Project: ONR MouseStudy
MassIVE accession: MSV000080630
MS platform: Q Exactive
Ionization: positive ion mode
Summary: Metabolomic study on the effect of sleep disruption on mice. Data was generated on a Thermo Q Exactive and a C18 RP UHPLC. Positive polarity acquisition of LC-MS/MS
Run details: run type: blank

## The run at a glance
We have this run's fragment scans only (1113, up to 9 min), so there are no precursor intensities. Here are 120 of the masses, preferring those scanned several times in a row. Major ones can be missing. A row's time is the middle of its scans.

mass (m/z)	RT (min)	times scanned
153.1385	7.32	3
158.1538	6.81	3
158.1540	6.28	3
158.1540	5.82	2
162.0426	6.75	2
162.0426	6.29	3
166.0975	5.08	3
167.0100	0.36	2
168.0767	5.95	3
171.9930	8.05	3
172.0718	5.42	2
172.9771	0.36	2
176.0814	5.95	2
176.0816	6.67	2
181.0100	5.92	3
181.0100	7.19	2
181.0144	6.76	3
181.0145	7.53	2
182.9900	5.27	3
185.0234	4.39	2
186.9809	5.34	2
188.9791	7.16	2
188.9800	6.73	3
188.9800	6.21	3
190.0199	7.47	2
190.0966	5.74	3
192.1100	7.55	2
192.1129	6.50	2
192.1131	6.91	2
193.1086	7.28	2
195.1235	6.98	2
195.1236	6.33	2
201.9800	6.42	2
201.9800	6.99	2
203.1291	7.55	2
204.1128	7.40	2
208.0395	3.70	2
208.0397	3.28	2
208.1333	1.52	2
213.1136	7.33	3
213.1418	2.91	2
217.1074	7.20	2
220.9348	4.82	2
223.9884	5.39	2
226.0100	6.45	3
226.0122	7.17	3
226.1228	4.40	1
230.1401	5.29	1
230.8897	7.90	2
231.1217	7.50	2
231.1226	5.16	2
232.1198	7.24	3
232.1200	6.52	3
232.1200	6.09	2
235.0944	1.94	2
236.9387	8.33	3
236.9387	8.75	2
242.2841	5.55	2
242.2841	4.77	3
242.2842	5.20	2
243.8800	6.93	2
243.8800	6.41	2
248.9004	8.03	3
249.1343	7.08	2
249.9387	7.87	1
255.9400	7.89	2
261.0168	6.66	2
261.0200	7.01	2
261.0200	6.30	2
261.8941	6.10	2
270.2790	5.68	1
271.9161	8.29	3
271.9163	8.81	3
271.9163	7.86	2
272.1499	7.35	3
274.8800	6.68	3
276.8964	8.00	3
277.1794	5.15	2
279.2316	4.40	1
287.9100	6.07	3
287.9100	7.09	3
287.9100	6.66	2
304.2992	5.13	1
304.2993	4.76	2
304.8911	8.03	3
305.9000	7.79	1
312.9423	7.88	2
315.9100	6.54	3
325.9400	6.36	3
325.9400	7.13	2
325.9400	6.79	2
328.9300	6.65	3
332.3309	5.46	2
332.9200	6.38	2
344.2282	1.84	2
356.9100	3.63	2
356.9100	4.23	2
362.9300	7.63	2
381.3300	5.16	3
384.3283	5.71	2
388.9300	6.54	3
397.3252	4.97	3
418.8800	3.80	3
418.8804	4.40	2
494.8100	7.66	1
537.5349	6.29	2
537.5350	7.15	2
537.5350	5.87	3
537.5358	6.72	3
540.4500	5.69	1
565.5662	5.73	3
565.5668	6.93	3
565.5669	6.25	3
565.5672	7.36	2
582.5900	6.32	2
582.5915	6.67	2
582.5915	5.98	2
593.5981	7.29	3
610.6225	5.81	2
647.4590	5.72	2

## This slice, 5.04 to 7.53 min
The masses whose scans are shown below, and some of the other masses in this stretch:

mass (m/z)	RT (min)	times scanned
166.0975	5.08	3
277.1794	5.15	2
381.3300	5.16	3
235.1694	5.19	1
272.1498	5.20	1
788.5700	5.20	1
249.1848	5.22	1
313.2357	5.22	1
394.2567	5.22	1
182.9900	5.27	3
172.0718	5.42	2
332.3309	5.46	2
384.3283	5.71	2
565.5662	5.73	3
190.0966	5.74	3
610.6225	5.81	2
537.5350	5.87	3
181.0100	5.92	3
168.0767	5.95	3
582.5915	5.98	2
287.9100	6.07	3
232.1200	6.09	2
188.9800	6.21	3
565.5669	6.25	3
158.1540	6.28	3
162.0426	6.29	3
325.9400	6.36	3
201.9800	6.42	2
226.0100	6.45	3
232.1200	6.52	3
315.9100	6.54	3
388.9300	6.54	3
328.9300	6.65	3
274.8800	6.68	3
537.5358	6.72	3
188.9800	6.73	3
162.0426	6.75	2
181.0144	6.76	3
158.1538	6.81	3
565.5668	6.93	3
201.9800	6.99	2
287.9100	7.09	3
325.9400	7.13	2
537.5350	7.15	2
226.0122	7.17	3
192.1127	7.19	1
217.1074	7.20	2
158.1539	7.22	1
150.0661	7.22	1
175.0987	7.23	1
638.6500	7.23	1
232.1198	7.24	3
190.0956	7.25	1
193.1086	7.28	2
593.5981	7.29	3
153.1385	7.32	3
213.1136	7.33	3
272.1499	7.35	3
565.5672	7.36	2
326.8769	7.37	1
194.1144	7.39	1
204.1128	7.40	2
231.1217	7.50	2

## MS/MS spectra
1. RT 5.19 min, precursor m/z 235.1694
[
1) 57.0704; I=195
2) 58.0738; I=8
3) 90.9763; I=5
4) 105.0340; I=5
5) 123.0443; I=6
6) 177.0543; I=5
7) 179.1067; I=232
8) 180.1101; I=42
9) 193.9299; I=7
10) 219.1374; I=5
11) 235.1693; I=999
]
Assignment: [M+H]+ of C15H22O2, probably 3,5-Ditert-butyl-4-hydroxybenzaldehyde, CC(C)(C)c1cc(C=O)cc(C(C)(C)C)c1O. Estimated probability 0.88.
Peaks:
235.1693 = precursor
179.1067 = C11H15O2+ (piece *c1cc(C=O)cc(C(C)(C)C)c1O)
57.0704 = C4H9+ (piece *C(C)(C)C)
Structure candidates for C15H22O2 [M+H]+, most likely first:
3,5-Ditert-butyl-4-hydroxybenzaldehyde, CC(C)(C)c1cc(C=O)cc(C(C)(C)C)c1O 0.88
3,5-Di-tert-butylsalicylaldehyde, CC(C)(C)c1cc(C=O)c(O)c(C(C)(C)C)c1 0.06
not listed 0.06

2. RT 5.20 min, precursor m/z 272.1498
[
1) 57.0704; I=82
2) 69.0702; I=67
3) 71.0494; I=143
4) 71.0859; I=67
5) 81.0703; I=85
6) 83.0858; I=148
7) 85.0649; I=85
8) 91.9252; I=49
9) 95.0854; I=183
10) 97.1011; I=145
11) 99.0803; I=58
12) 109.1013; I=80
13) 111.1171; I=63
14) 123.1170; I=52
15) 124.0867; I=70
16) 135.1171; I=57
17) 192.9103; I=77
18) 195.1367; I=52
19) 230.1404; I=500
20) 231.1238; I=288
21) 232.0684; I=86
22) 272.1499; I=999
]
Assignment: Tentative composition C14H18N5O+. Another ion of the same compound would help confirm this. Estimated probability 0.51.
Peaks:
272.1499 = precursor
231.1238 = C12H15N4O+ loss of C2H3N
230.1404 = C12H16N5+ loss of C2H2O
135.1171 = C10H15+ loss of C4H3N5O
124.0867 = C6H10N3+ loss of C8H8N2O
123.1170 = C9H15+ loss of C5H3N5O
111.1171 = C8H15+ loss of C6H3N5O
109.1013 = C8H13+ loss of C6H5N5O
99.0803 = C6H11O+ loss of C8H7N5
97.1011 = C7H13+ loss of C7H5N5O
95.0854 = C7H11+ loss of C7H7N5O
85.0649 = C5H9O+ loss of C9H9N5
83.0858 = C6H11+ loss of C8H7N5O
81.0703 = C6H9+ loss of C8H9N5O
71.0859 = C5H11+
71.0494 = C4H7O+
69.0702 = C5H9+
57.0704 = C4H9+

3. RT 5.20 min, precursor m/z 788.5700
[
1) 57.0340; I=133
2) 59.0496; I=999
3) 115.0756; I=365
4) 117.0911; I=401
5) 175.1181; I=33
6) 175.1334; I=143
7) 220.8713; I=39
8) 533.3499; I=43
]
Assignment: Tentative composition C39H82NO14+. Estimated probability 0.66.
Peaks:
175.1334 = C9H19O3+
117.0911 = C6H13O2+
115.0756 = C6H11O2+
59.0496 = C3H7O+
57.0340 = C3H5O+

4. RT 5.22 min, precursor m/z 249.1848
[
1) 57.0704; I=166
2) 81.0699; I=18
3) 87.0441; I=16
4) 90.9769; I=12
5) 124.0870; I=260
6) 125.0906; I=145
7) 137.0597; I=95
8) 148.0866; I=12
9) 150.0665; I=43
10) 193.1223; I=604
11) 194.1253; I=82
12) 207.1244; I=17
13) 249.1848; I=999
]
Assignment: [M+H]+ of C16H24O2, probably 3',5'-Bis(tert-butyl)-4'-hydroxyacetophenone, CC(=O)c1cc(C(C)(C)C)c(O)c(C(C)(C)C)c1. Estimated probability 0.71.
Peaks:
249.1848 = precursor
193.1223 = C12H17O2+ (piece *c1cc(C(C)=O)cc(C(C)(C)C)c1O)
137.0597 = C8H9O2+ loss of C8H16
57.0704 = C4H9+ (piece *C(C)(C)C)
Structure candidates for C16H24O2 [M+H]+, most likely first:
3',5'-Bis(tert-butyl)-4'-hydroxyacetophenone, CC(=O)c1cc(C(C)(C)C)c(O)c(C(C)(C)C)c1 0.71
methyl 3,5-ditert-butylbenzoate, COC(=O)c1cc(C(C)(C)C)cc(C(C)(C)C)c1 0.06
3,5-ditert-butyl-2-methoxybenzaldehyde, COc1c(C=O)cc(C(C)(C)C)cc1C(C)(C)C 0.04
not listed 0.19

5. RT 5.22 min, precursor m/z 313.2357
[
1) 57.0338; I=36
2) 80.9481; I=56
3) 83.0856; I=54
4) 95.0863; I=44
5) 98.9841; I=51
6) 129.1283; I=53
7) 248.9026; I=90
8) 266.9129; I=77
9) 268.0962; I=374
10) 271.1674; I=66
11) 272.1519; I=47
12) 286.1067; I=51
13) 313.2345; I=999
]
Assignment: Small ions: 129.1283 C8H17O+, 95.0863 C7H11+, 83.0856 C6H11+, 57.0338 C3H5O+. Formula: undetermined. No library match.

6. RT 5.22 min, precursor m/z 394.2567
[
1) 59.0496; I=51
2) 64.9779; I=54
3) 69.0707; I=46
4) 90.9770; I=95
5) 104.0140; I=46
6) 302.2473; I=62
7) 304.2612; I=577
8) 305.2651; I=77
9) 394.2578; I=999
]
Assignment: Small ions: 69.0707 C5H9+, 59.0496 C3H7O+. Formula candidates: C22H36NO5+, score 0.14. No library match.

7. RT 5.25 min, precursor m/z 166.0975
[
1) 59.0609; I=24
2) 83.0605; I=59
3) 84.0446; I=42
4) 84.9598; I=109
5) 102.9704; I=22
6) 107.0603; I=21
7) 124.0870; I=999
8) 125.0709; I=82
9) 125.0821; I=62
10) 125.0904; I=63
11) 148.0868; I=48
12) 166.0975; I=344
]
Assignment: Likely formula C8H11N3O ([M+H]+, ion C8H12N3O+). Estimated probability 0.88.
Peaks:
166.0975 = precursor
148.0868 = C8H10N3+ loss of H2O
125.0709 = C6H9N2O+ loss of C2H3N
124.0870 = C6H10N3+ loss of C2H2O
84.0446 = C4H6NO+ loss of C4H6N2
83.0605 = C4H7N2+ loss of C4H5NO
Structure candidates for C8H11N3O [M+H]+, most likely first:
N-(2,5-dimethylpyrimidin-4-yl)acetamide, CC(=O)Nc1nc(C)ncc1C (in silico) 0.09
CC(=O)Nc1cnc(C)nc1C (in silico) 0.04
CC(=O)Nc1nc(C)cnc1C (in silico) 0.04
not listed 0.83

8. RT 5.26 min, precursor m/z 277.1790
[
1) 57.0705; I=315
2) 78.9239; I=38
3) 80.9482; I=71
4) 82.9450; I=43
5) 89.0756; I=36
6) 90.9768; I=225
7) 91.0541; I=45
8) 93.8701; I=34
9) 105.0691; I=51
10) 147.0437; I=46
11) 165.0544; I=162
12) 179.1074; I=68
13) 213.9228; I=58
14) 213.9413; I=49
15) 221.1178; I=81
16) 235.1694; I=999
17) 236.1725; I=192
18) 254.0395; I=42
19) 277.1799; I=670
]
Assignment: Likely formula C17H24O3 ([M+H]+, ion C17H25O3+). Estimated probability 0.75.
Peaks:
277.1799 = precursor
235.1694 = C15H23O2+ loss of C2H2O
221.1178 = C13H17O3+ loss of C4H8
179.1074 = C11H15O2+ loss of C6H10O
165.0544 = C9H9O3+ loss of C8H16
147.0437 = C9H7O2+ loss of C8H18O
105.0691 = C8H9+ loss of C9H16O3
91.0541 = C7H7+ loss of C10H18O3
57.0705 = C4H9+
Structure candidates for C17H24O3 [M+H]+, most likely first:
(2,6-ditert-butyl-4-formylphenyl) acetate, CC(=O)Oc1c(C(C)(C)C)cc(C=O)cc1C(C)(C)C 0.38
(2,4-ditert-butyl-6-formylphenyl) acetate, CC(=O)Oc1c(C=O)cc(C(C)(C)C)cc1C(C)(C)C 0.05
(3,6-ditert-butyl-2-formylphenyl) acetate, CC(=O)Oc1c(C(C)(C)C)ccc(C(C)(C)C)c1C=O 0.03
CC(=O)OC=C1C=C(C(C)(C)C)C(=O)C(C(C)(C)C)=C1 0.03
not listed 0.51

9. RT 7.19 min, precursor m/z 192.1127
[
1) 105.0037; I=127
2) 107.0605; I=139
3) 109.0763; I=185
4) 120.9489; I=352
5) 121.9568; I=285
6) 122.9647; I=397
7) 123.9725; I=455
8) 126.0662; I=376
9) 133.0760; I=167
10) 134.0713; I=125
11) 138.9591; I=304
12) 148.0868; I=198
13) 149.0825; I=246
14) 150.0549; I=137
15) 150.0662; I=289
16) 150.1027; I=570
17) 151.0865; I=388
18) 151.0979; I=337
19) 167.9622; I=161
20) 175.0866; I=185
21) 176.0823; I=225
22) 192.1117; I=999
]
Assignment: Tentative composition C10H14N3O+. This scan alone may not settle the call. Estimated probability 0.89.
Peaks:
192.1117 = precursor
176.0823 = C9H10N3O+ loss of CH4
175.0866 = C10H11N2O+ loss of NH3
151.0865 = C8H11N2O+ loss of C2H3N
150.1027 = C8H12N3+ loss of C2H2O
150.0662 = C7H8N3O+ loss of C3H6
149.0825 = C9H11NO+•
148.0868 = C8H10N3+ loss of C2H4O
134.0713 = C7H8N3+ loss of C3H6O
133.0760 = C8H9N2+ loss of C2H5NO
126.0662 = C5H8N3O+ loss of C5H6
109.0763 = C6H9N2+ loss of C4H5NO
107.0605 = C6H7N2+ loss of C4H7NO

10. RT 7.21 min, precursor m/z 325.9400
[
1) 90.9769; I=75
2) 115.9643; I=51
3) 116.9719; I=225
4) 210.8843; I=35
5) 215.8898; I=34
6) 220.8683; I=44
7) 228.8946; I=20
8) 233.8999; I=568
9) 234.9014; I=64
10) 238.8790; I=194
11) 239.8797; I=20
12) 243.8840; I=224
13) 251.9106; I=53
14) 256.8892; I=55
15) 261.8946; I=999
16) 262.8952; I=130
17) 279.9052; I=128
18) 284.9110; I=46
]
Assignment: Reads as inorganic or metal-containing ion. Estimated probability 0.80.

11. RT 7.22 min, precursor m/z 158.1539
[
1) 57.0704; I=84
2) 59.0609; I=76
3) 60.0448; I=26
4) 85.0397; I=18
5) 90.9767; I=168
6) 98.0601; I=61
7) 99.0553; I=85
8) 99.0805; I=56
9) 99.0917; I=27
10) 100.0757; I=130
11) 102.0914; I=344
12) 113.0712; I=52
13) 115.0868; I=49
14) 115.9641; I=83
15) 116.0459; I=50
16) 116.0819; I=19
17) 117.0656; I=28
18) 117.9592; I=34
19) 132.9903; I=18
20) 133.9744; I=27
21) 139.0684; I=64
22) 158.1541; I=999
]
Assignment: Likely formula C9H19NO ([M+H]+, ion C9H20NO+).

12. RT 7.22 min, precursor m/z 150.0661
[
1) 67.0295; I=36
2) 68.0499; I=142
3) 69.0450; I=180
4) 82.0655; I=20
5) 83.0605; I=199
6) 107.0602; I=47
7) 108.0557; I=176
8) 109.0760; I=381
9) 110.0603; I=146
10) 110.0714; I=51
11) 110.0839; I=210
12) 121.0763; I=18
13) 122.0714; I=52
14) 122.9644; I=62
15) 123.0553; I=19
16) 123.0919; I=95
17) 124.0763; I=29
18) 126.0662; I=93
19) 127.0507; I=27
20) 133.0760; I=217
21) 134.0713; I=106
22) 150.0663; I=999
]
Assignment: Tentative composition C7H8N3O+.

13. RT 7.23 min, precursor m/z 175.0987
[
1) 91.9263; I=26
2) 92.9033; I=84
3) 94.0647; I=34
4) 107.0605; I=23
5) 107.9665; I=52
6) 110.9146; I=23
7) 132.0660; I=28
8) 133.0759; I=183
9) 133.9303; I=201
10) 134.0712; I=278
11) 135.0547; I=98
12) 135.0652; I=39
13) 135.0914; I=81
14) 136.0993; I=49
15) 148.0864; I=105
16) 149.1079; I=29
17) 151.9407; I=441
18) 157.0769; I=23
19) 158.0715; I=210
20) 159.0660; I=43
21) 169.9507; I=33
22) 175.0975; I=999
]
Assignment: Tentative composition C9H11N4+. This scan alone may not settle the call.

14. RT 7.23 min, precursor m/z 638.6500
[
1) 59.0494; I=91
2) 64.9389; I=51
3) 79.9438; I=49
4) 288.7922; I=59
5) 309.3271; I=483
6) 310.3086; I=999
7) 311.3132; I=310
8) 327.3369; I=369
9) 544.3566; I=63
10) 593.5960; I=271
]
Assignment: Precursor loses C2H7N to 593.5960. Small ions: 59.0494 C3H7O+. Formula: undetermined. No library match.

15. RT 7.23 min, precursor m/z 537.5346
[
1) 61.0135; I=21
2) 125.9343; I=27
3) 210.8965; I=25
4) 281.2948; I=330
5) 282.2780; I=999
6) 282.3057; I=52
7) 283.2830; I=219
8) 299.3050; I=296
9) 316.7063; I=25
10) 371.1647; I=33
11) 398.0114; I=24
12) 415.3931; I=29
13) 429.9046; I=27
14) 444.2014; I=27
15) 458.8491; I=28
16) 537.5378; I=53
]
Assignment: [M+H]+ of C34H68N2O2; a weak lead is N-[2-(hexadecanoylamino)ethyl]hexadecanamide, CCCCCCCCCCCCCCCC(=O)NCCNC(=O)CCCCCCCCCCCCCCC or something close to it. Estimated probability 0.65. Likely class: Fatty Acyls. This scan alone may not settle the call.
Peaks:
537.5378 = precursor
299.3050 = C18H39N2O+
282.2780 = C18H36NO+
281.2948 = C18H37N2+

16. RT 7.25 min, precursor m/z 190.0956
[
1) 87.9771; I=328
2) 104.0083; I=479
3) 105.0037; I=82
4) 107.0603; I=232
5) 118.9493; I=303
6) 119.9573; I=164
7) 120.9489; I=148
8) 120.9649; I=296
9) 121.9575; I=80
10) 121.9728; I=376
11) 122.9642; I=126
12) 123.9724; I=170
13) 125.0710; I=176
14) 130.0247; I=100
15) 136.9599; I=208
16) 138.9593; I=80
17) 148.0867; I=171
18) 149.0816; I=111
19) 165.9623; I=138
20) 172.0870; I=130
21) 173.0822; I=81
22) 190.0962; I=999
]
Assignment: Small ions: 107.0603 C6H7N2+. Formula: undetermined. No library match.

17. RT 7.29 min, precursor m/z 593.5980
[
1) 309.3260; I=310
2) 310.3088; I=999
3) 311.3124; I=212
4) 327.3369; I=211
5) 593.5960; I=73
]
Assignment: [M+H]+ of C38H76N2O2; probably CCCCCCCCCCCCCCCCCC(=O)NCCNC(=O)CCCCCCCCCCCCCCCCC or a near isomer. Estimated probability 0.75. Likely class: Fatty Acyls.
Peaks:
593.5960 = precursor
327.3369 = C20H43N2O+
310.3088 = C20H40NO+
309.3260 = C20H41N2+

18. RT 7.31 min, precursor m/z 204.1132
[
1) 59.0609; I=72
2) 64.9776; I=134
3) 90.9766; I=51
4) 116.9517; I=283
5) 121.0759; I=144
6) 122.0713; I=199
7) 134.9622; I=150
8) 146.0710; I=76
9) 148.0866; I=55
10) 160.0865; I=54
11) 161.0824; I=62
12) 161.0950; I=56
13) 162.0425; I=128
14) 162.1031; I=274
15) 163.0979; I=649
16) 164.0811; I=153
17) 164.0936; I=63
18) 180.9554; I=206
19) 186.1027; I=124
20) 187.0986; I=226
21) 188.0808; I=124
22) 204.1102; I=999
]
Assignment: Precursor loses H2O to 186.1027, C2H2O to 162.1031. Small ions: 160.0865 C9H10N3+, 148.0866 C8H10N3+, 121.0759 C7H9N2+, 59.0609 C2H7N2+. Formula: undetermined. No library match.

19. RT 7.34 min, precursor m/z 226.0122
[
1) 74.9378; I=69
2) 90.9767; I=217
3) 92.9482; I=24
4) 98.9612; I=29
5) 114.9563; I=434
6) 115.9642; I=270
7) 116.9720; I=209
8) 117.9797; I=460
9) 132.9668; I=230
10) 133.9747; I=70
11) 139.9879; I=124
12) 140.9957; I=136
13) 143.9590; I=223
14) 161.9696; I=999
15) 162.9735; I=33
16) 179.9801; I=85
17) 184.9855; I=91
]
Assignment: Reads as inorganic or metal-containing ion. Estimated probability 0.80.

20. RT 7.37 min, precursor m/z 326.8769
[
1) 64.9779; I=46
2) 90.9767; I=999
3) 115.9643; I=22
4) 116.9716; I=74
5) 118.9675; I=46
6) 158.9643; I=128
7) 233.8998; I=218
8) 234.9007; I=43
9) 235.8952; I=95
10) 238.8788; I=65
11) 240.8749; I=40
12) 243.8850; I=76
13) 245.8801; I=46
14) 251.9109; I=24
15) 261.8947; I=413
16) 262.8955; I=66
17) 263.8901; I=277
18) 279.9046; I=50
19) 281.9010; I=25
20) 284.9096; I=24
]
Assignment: Reads as inorganic or metal-containing ion. Estimated probability 0.80.

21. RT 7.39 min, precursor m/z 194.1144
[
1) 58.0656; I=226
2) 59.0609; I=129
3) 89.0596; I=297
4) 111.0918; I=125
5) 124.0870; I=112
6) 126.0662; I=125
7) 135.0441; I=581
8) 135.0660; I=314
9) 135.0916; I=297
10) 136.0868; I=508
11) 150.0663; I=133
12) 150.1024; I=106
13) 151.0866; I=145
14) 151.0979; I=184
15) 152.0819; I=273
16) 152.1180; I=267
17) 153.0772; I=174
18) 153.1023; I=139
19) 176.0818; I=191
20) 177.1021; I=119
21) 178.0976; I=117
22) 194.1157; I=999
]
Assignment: Small ions: 135.0916 C8H11N2+, 89.0596 C4H9O2+, 59.0609 C2H7N2+, 58.0656 C3H8N+. Formula: undetermined. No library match.

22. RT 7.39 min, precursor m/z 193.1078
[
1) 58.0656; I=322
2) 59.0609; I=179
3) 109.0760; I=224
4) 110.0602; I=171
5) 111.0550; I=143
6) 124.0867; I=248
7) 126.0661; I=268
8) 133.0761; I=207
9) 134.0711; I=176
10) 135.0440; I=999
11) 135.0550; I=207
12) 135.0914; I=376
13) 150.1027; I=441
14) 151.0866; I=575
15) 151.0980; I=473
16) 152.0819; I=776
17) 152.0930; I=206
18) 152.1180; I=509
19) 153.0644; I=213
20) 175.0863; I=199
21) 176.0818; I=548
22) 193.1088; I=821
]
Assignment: Tentative composition C9H13N4O+. Another ion of the same compound would help confirm this. Estimated probability 0.82.
Peaks:
193.1088 = precursor
176.0818 = C9H10N3O+ loss of NH3
152.0819 = C7H10N3O+ loss of C2H3N
151.0980 = C7H11N4+ loss of C2H2O
151.0866 = C8H11N2O+ loss of CH2N2
150.1027 = C8H12N3+ loss of HNCO
135.0914 = C8H11N2+ loss of CH2N2O
135.0550 = C7H7N2O+ loss of C2H6N2
134.0711 = C7H8N3+ loss of C2H5NO
133.0761 = C8H9N2+ loss of CH4N2O
126.0661 = C5H8N3O+ loss of C4H5N
124.0867 = C6H10N3+ loss of C3H3NO
111.0550 = C5H7N2O+ loss of C4H6N2
110.0602 = C6H8NO+ loss of C3H5N3
109.0760 = C6H9N2+ loss of C3H4N2O
59.0609 = C2H7N2+ loss of C7H6N2O
58.0656 = C3H8N+ loss of C6H5N3O

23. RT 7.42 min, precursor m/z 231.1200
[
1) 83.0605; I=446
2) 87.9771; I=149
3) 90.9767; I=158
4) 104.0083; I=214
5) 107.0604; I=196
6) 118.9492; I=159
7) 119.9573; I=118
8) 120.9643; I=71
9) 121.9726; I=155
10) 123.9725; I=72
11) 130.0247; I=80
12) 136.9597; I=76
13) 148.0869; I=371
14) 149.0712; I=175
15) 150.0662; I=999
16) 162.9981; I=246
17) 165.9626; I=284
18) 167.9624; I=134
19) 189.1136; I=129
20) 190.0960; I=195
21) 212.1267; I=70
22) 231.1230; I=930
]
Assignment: Small ions: 107.0604 C6H7N2+, 83.0605 C4H7N2+. Formula: undetermined. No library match.

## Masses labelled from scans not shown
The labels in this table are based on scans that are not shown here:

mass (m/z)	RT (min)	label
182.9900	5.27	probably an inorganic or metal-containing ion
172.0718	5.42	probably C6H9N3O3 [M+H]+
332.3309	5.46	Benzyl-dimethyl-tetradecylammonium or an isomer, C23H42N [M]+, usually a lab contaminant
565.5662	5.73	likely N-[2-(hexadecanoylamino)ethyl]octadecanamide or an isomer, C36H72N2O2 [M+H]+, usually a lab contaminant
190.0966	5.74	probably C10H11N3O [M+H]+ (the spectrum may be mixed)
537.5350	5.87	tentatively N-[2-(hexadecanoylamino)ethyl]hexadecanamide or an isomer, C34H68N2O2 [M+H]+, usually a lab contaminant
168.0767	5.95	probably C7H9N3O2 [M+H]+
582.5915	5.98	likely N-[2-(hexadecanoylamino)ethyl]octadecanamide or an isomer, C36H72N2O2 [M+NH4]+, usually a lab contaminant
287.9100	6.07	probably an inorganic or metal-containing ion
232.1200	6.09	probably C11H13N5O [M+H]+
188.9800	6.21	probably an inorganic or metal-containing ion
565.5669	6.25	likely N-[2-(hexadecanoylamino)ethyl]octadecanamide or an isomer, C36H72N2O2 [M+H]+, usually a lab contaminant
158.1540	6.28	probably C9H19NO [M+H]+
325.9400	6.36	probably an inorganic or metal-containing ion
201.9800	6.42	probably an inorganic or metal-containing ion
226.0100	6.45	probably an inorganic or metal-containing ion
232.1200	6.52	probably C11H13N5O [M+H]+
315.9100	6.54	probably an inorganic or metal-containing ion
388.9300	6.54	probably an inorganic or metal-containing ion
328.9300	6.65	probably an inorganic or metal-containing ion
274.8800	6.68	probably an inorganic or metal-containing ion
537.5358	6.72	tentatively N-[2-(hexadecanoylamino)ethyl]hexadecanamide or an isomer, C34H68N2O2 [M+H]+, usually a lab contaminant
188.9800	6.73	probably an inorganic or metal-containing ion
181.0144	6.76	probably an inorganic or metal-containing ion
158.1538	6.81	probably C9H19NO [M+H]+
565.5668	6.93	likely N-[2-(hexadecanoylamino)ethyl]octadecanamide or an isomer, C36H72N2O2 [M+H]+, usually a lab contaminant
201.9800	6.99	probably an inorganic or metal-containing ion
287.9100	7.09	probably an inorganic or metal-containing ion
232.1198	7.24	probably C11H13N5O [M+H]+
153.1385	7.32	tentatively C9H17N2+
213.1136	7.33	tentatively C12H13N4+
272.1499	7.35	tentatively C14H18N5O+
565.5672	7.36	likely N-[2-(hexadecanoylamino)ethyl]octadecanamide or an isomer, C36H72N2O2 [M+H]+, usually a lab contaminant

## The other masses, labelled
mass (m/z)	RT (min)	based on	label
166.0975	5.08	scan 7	probably C8H11N3O [M+H]+
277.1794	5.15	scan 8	probably C17H24O3 [M+H]+
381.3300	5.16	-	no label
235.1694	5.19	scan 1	likely 3,5-Ditert-butyl-4-hydroxybenzaldehyde, C15H22O2 [M+H]+, usually a lab contaminant
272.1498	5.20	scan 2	tentatively C14H18N5O+
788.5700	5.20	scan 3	tentatively C39H82NO14+
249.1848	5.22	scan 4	likely 3',5'-Bis(tert-butyl)-4'-hydroxyacetophenone, C16H24O2 [M+H]+, usually a lab contaminant
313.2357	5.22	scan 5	no label
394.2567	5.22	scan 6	no label
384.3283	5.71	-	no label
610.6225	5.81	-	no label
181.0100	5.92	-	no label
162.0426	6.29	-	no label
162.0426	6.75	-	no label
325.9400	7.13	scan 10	probably an inorganic or metal-containing ion
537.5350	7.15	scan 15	tentatively N-[2-(hexadecanoylamino)ethyl]hexadecanamide or an isomer, C34H68N2O2 [M+H]+, usually a lab contaminant
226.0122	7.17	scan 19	probably an inorganic or metal-containing ion
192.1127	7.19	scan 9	tentatively C10H14N3O+
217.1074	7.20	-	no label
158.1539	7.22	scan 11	probably C9H19NO [M+H]+
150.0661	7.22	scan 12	tentatively C7H8N3O+
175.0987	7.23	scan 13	tentatively C9H11N4+
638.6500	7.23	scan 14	no label
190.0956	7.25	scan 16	no label
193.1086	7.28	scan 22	tentatively C9H13N4O+
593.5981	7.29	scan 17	likely CCCCCCCCCCCCCCCCCC(=O)NCCNC(=O)CCCCCCCCCCCCCCCCC or an isomer, C38H76N2O2 [M+H]+, usually a lab contaminant
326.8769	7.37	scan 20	probably an inorganic or metal-containing ion
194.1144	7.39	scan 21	no label
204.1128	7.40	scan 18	no label
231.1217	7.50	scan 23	no label